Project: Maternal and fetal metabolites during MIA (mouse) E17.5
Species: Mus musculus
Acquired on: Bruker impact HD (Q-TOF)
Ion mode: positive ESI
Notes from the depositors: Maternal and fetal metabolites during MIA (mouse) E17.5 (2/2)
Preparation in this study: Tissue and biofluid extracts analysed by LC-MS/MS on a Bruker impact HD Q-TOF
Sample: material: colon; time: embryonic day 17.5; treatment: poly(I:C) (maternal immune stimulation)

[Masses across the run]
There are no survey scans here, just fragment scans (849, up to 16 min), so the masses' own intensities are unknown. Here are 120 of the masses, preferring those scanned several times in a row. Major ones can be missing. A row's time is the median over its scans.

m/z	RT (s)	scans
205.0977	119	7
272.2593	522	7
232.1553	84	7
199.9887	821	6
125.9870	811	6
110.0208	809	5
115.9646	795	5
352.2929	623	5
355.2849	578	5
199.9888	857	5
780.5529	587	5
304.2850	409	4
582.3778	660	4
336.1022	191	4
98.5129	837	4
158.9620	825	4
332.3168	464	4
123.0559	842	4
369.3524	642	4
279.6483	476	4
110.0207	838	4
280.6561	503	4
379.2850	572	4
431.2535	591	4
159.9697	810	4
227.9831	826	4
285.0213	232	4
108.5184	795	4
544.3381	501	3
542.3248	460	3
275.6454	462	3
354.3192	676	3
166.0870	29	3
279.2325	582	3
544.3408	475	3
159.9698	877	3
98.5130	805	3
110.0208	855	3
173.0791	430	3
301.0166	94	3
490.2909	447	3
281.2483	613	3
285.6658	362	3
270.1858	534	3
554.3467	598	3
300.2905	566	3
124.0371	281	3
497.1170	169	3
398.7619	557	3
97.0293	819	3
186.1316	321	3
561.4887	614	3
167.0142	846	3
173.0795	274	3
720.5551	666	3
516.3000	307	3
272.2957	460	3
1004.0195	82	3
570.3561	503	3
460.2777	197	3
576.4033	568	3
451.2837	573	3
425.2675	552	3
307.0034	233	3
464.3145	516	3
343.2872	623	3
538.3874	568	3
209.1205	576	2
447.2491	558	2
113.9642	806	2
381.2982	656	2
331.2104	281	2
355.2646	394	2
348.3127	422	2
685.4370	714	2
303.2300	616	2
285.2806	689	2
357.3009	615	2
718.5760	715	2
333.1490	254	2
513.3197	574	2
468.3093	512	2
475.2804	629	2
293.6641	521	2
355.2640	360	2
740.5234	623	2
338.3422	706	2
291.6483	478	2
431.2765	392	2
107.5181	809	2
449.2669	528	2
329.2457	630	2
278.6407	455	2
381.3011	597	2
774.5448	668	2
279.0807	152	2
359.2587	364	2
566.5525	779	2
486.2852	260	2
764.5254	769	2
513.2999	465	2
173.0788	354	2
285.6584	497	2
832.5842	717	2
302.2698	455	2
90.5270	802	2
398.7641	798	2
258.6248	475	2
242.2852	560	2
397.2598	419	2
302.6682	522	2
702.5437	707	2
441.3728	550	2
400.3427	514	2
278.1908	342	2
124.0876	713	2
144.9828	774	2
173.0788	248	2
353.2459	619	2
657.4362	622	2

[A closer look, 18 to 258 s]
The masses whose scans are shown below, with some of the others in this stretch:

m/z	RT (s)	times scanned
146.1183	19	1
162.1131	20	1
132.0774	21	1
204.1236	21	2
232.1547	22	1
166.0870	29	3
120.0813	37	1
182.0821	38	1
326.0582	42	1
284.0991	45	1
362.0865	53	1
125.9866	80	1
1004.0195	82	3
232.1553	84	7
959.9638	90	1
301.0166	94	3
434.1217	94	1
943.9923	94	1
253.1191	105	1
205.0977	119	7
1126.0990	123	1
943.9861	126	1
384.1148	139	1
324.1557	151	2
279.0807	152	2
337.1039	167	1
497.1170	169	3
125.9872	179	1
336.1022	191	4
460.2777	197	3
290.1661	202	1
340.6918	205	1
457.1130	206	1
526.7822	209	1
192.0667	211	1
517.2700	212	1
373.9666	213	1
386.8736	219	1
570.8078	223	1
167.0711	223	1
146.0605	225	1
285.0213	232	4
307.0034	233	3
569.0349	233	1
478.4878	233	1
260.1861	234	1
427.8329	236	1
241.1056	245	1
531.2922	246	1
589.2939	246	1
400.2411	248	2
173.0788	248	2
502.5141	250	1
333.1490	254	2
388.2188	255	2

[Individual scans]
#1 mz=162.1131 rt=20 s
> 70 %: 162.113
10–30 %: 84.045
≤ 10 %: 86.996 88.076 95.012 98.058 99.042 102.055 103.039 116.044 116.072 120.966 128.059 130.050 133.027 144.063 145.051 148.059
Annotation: Composition C7H16NO3+; not identified further.

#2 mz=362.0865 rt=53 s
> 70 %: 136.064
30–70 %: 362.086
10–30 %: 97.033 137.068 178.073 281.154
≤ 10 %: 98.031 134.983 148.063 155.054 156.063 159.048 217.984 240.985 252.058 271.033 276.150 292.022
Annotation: Best ion formula, uncertain: C11H17N5O7P+. Confidence 0.66.
Candidates for C11H16N5O7P [M+H]+, with the chance of each: COP(=O)(O)OCC1OC(n2cnc3c(N)ncnc32)C(O)C1O (0.21) | 2'-O-methyladenosine 5'-monophosphate, COC1C(O)C(COP(=O)(O)O)OC1n1cnc2c(N)ncnc21 (0.10) | Nc1ncnc2c1ncn2C1OC(COP(=O)(O)CO)C(O)C1O (0.07) | COC1C(COP(=O)(O)O)OC(n2cnc3c(N)ncnc32)C1O (0.04) | other (0.58)

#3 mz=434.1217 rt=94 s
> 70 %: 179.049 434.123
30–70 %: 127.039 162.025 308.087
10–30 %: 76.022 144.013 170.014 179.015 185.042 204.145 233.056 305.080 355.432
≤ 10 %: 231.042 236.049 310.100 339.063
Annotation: Neutral losses: C5H7NO3 to 305.080, C8H13NO5 to 231.042. By mass alone: 127.039 C6H7O3+. No formula scored well. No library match.

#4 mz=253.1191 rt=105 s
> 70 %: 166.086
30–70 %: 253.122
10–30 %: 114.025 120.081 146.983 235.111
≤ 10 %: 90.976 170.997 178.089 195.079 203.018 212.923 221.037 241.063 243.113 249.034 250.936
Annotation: By mass alone: 120.081 C8H10N+. Possible markers: 120.081 (phenylalanine immonium). Ranked ion formulas (unconfirmed): C12H17N2O4+, score 0.49. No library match.

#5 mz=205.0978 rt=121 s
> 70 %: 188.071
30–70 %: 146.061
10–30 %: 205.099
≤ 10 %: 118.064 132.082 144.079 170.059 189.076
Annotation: Tryptophan, C11H12N2O2, [M+H]+, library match (level 2). SMILES NC(Cc1c[nH]c2ccccc12)C(=O)O Alternative with the same formula: O=C(O)CNCc1c[nH]c2ccccc12.
Assigned peaks: 205.099 = precursor | 188.071 = C11H10NO2+ (loss of NH3) | 146.061 = C9H8NO+ (loss of C2H5NO) | 132.082 = C9H10N+ (loss of C2H3NO2)

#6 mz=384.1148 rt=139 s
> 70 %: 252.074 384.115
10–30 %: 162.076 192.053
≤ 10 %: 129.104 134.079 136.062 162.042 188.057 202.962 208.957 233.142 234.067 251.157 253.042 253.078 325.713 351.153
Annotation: Likely S-N6-succinyladenosine, O=C(O)CC(Nc1ncnc2c1ncn2C1OC(CO)C(O)C1O)C(=O)O (C14H17N5O8, [M+H]+). Confidence 0.89.
Assigned peaks: 384.115 = precursor | 253.042 = C5H9N4O8+ | 252.074 = C9H10N5O4+ from *n1cnc2c(NC(CC(=O)O)C(=O)O)ncnc21 | 192.053 = C7H6N5O2+ | 188.057 = C8H6N5O+ | 162.076 = C6H12NO4+
Candidates for C14H17N5O8 [M+H]+, with the chance of each: S-N6-succinyladenosine, O=C(O)CC(Nc1ncnc2c1ncn2C1OC(CO)C(O)C1O)C(=O)O (0.89) | other (0.11)

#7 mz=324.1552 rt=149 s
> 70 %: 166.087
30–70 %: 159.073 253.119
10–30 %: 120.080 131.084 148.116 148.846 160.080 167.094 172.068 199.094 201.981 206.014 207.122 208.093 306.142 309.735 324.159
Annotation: Best ion formula, uncertain: C15H22N3O5+. A better scan would help confirm this.

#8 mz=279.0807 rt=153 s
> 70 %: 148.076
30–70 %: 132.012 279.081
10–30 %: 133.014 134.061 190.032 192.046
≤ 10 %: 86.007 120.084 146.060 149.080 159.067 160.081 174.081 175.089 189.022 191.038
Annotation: By mass alone: 146.060 C9H8NO+. No formula scored well. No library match.

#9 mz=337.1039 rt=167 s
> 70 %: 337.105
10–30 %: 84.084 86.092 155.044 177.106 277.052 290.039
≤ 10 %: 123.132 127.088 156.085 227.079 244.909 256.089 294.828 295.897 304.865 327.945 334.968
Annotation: Best ion formula, uncertain: C18H18NaO5+. This ion alone may not settle the call.

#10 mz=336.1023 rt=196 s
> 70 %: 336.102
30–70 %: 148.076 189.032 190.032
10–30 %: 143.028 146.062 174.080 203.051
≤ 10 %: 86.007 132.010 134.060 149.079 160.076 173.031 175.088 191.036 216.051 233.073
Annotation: Ion C15H18N3O4S+, likely [M+H]+ of C15H17N3O4S; structure open. Confidence 0.92. Likely class: Carboxylic acids and derivatives.
Assigned peaks: 336.102 = precursor | 203.051 = C10H9N3S+• | 190.032 = C10H8NOS+ | 175.088 = C10H11N2O+ | 174.080 = C10H10N2O+• | 160.076 = C10H10NO+ | 148.076 = C9H10NO+ | 143.028 = C5H7N2OS+ | 134.060 = C8H8NO+ | 86.007 = C3H4NS+
Candidates for C15H17N3O4S [M+H]+, with the chance of each: O=C(O)CNC(=O)C1CSC(Cc2c[nH]c3ccc(O)cc23)N1 (in silico) (0.23) | other (0.77)

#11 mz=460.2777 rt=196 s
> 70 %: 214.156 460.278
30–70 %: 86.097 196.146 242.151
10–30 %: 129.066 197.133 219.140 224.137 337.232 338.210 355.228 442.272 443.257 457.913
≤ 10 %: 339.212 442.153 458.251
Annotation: Ion C20H38N5O7+, likely [M+H]+ of C20H37N5O7; structure open. Confidence 0.92.
Assigned peaks: 460.278 = precursor | 242.151 = C11H20N3O3+ | 214.156 = C10H20N3O2+ | 197.133 = C15H17+ | 129.066 = C5H9N2O2+ | 86.097 = C5H12N+

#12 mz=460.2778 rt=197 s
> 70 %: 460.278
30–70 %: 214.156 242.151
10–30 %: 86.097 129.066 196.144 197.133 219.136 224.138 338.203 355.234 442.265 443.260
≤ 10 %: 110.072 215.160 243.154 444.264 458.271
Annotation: Ion C20H38N5O7+, likely [M+H]+ of C20H37N5O7; structure open. Confidence 0.98.
Assigned peaks: 460.278 = precursor | 355.234 = C17H31N4O4+ | 242.151 = C11H20N3O3+ | 219.136 = C9H19N2O4+ | 214.156 = C10H20N3O2+ | 197.133 = C15H17+ | 129.066 = C5H9N2O2+ | 110.072 = C5H8N3+ | 86.097 = C5H12N+

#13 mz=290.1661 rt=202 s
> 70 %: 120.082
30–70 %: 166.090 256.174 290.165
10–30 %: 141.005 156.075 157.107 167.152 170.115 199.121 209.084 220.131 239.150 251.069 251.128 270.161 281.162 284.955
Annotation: Neutral losses: HF to 270.161. By mass alone: 120.082 C8H10N+. Possible markers: 120.082 (phenylalanine immonium). No formula scored well. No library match.

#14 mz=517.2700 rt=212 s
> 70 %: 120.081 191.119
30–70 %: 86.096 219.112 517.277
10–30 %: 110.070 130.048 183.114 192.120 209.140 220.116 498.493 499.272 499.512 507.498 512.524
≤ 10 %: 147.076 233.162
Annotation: By mass alone: 120.081 C8H10N+, 86.096 C5H12N+. Possible markers: 120.081 (phenylalanine immonium), 86.096 (leucine or isoleucine immonium). No formula scored well. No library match.

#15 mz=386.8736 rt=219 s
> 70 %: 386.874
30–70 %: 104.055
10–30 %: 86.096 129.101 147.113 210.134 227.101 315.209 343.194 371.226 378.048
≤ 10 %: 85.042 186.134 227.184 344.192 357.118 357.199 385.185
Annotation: By mass alone: 147.113 C6H15N2O2+, 86.096 C5H12N+. Possible markers: 86.096 (leucine or isoleucine immonium). No formula scored well. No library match.

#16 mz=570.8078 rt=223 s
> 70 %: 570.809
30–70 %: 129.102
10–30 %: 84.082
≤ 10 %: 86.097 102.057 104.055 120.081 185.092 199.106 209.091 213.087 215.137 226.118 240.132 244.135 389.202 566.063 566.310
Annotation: By mass alone: 129.102 C6H13N2O+, 120.081 C8H10N+. No formula scored well. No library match.

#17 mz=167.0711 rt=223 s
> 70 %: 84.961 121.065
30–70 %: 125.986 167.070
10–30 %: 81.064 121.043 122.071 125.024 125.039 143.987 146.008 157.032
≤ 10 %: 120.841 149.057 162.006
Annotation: Neutral losses: C3H6 to 125.024, CH2O2 to 121.065. By mass alone: 125.024 C6H5O3+, 121.065 C8H9O+. No formula scored well. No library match.

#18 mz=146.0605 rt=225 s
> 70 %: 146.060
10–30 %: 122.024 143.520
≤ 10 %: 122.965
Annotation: Composition C9H8NO+; not identified further. A better scan would help confirm this.

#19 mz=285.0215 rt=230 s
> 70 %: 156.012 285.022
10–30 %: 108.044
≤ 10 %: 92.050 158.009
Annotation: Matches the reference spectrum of Sulfachloropyridazine. Formula C10H9ClN4O2S, ion [M+H]+, structure c1cc(NS(=O)(=O)c2ccc(N)cc2)nnc1Cl. Ambiguous: Sulfaclozine (Nc1ccc(S(=O)(=O)Nc2cncc(Cl)n2)cc1) fits too.
Assigned peaks: 285.022 = precursor | 156.012 = C6H6NO2S+ | 108.044 = C6H6NO+ | 92.050 = C6H6N+

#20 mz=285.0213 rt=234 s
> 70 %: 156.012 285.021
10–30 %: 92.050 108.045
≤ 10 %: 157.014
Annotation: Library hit: Sulfachloropyridazine; C10H9ClN4O2S; [M+H]+; Nc1ccc(S(=O)(=O)Nc2ccc(Cl)nn2)cc1. Alternative with the same formula: Sulfaclozine (Nc1ccc(S(=O)(=O)Nc2cncc(Cl)n2)cc1).
Assigned peaks: 285.021 = precursor | 156.012 = C6H6NO2S+ | 108.045 = C6H6NO+ | 92.050 = C6H6N+

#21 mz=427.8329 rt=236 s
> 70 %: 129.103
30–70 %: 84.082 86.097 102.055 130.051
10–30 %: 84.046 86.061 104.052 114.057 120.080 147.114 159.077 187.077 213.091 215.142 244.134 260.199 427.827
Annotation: By mass alone: 159.077 C6H11N2O3+, 147.114 C6H15N2O2+, 129.103 C6H13N2O+, 86.097 C5H12N+, 86.061 C4H8NO+. Possible markers: 86.097 (leucine or isoleucine immonium). No formula scored well. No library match.

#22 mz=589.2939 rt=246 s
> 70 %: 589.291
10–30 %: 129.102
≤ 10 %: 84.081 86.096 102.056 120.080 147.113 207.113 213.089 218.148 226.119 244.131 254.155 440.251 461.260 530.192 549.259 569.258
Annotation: By mass alone: 147.113 C6H15N2O2+, 129.102 C6H13N2O+, 84.081 C5H10N+. Possible markers: 84.081 (lysine or pipecolate immonium). No formula scored well. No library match.

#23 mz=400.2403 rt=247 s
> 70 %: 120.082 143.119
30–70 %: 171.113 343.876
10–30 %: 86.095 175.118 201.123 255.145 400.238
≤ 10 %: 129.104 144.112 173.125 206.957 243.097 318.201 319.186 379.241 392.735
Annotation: By mass alone: 171.113 C8H15N2O2+, 120.082 C8H10N+. Possible markers: 120.082 (phenylalanine immonium). No formula scored well. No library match.

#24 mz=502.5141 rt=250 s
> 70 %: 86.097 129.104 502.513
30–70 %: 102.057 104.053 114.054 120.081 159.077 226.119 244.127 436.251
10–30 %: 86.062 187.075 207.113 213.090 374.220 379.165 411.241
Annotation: By mass alone: 159.077 C6H11N2O3+, 120.081 C8H10N+, 86.097 C5H12N+. Possible markers: 120.081 (phenylalanine immonium), 86.097 (leucine or isoleucine immonium). No formula scored well. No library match.

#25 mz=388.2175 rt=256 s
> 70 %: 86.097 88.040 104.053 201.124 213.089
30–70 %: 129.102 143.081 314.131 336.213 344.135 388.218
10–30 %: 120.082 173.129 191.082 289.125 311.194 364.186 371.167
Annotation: By mass alone: 173.129 C8H17N2O2+, 86.097 C5H12N+. Possible markers: 86.097 (leucine or isoleucine immonium). No formula scored well. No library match.

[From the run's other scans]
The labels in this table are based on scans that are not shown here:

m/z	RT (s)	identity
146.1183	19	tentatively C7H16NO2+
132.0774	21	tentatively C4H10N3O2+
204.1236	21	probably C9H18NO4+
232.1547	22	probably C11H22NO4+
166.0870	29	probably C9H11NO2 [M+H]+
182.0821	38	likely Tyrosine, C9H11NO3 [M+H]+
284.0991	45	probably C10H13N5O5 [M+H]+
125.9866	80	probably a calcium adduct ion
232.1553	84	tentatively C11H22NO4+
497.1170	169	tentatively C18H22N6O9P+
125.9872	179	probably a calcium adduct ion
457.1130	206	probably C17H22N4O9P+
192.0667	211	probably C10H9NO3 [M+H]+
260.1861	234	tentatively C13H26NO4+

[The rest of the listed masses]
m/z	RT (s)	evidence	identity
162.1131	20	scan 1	probably C7H16NO3+
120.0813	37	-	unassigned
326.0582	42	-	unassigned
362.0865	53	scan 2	tentatively C11H17N5O7P+
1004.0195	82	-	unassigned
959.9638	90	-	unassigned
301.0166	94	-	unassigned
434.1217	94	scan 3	unassigned
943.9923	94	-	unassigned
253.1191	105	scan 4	unassigned
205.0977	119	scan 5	putatively Tryptophan or an isomer, C11H12N2O2 [M+H]+
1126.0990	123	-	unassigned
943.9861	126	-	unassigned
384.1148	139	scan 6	likely S-N6-succinyladenosine, C14H17N5O8 [M+H]+
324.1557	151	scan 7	tentatively C15H22N3O5+
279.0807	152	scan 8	unassigned
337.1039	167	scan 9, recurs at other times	tentatively C18H18NaO5+ (perhaps background, or a peak's tail)
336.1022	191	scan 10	probably C15H17N3O4S [M+H]+
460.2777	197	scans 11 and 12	probably C20H37N5O7 [M+H]+
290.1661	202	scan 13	unassigned
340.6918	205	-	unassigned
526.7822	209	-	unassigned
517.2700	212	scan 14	unassigned
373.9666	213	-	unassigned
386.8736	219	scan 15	unassigned
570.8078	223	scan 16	unassigned
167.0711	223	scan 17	unassigned
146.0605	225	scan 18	probably C9H8NO+
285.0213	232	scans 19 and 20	putatively Sulfachloropyridazine or an isomer, C10H9ClN4O2S [M+H]+, often an added standard
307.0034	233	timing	probably [M+Na]+ of the molecule that gives 285.0213 (putatively Sulfachloropyridazine or an isomer), often an added standard
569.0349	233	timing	probably [2M+H]+ of the molecule that gives 285.0213 (putatively Sulfachloropyridazine or an isomer), often an added standard
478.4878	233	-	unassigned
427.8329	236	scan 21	unassigned
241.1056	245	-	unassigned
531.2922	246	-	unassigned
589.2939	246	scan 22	unassigned
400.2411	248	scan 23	unassigned
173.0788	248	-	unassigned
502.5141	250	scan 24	unassigned
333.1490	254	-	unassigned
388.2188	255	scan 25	unassigned

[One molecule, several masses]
- At 232 s, 3 masses probably come from one molecule, putatively Sulfachloropyridazine or an isomer (C10H9ClN4O2S), often an added standard: 285.0213 [M+H]+, 307.0034 [M+Na]+ and 569.0349 [2M+H]+.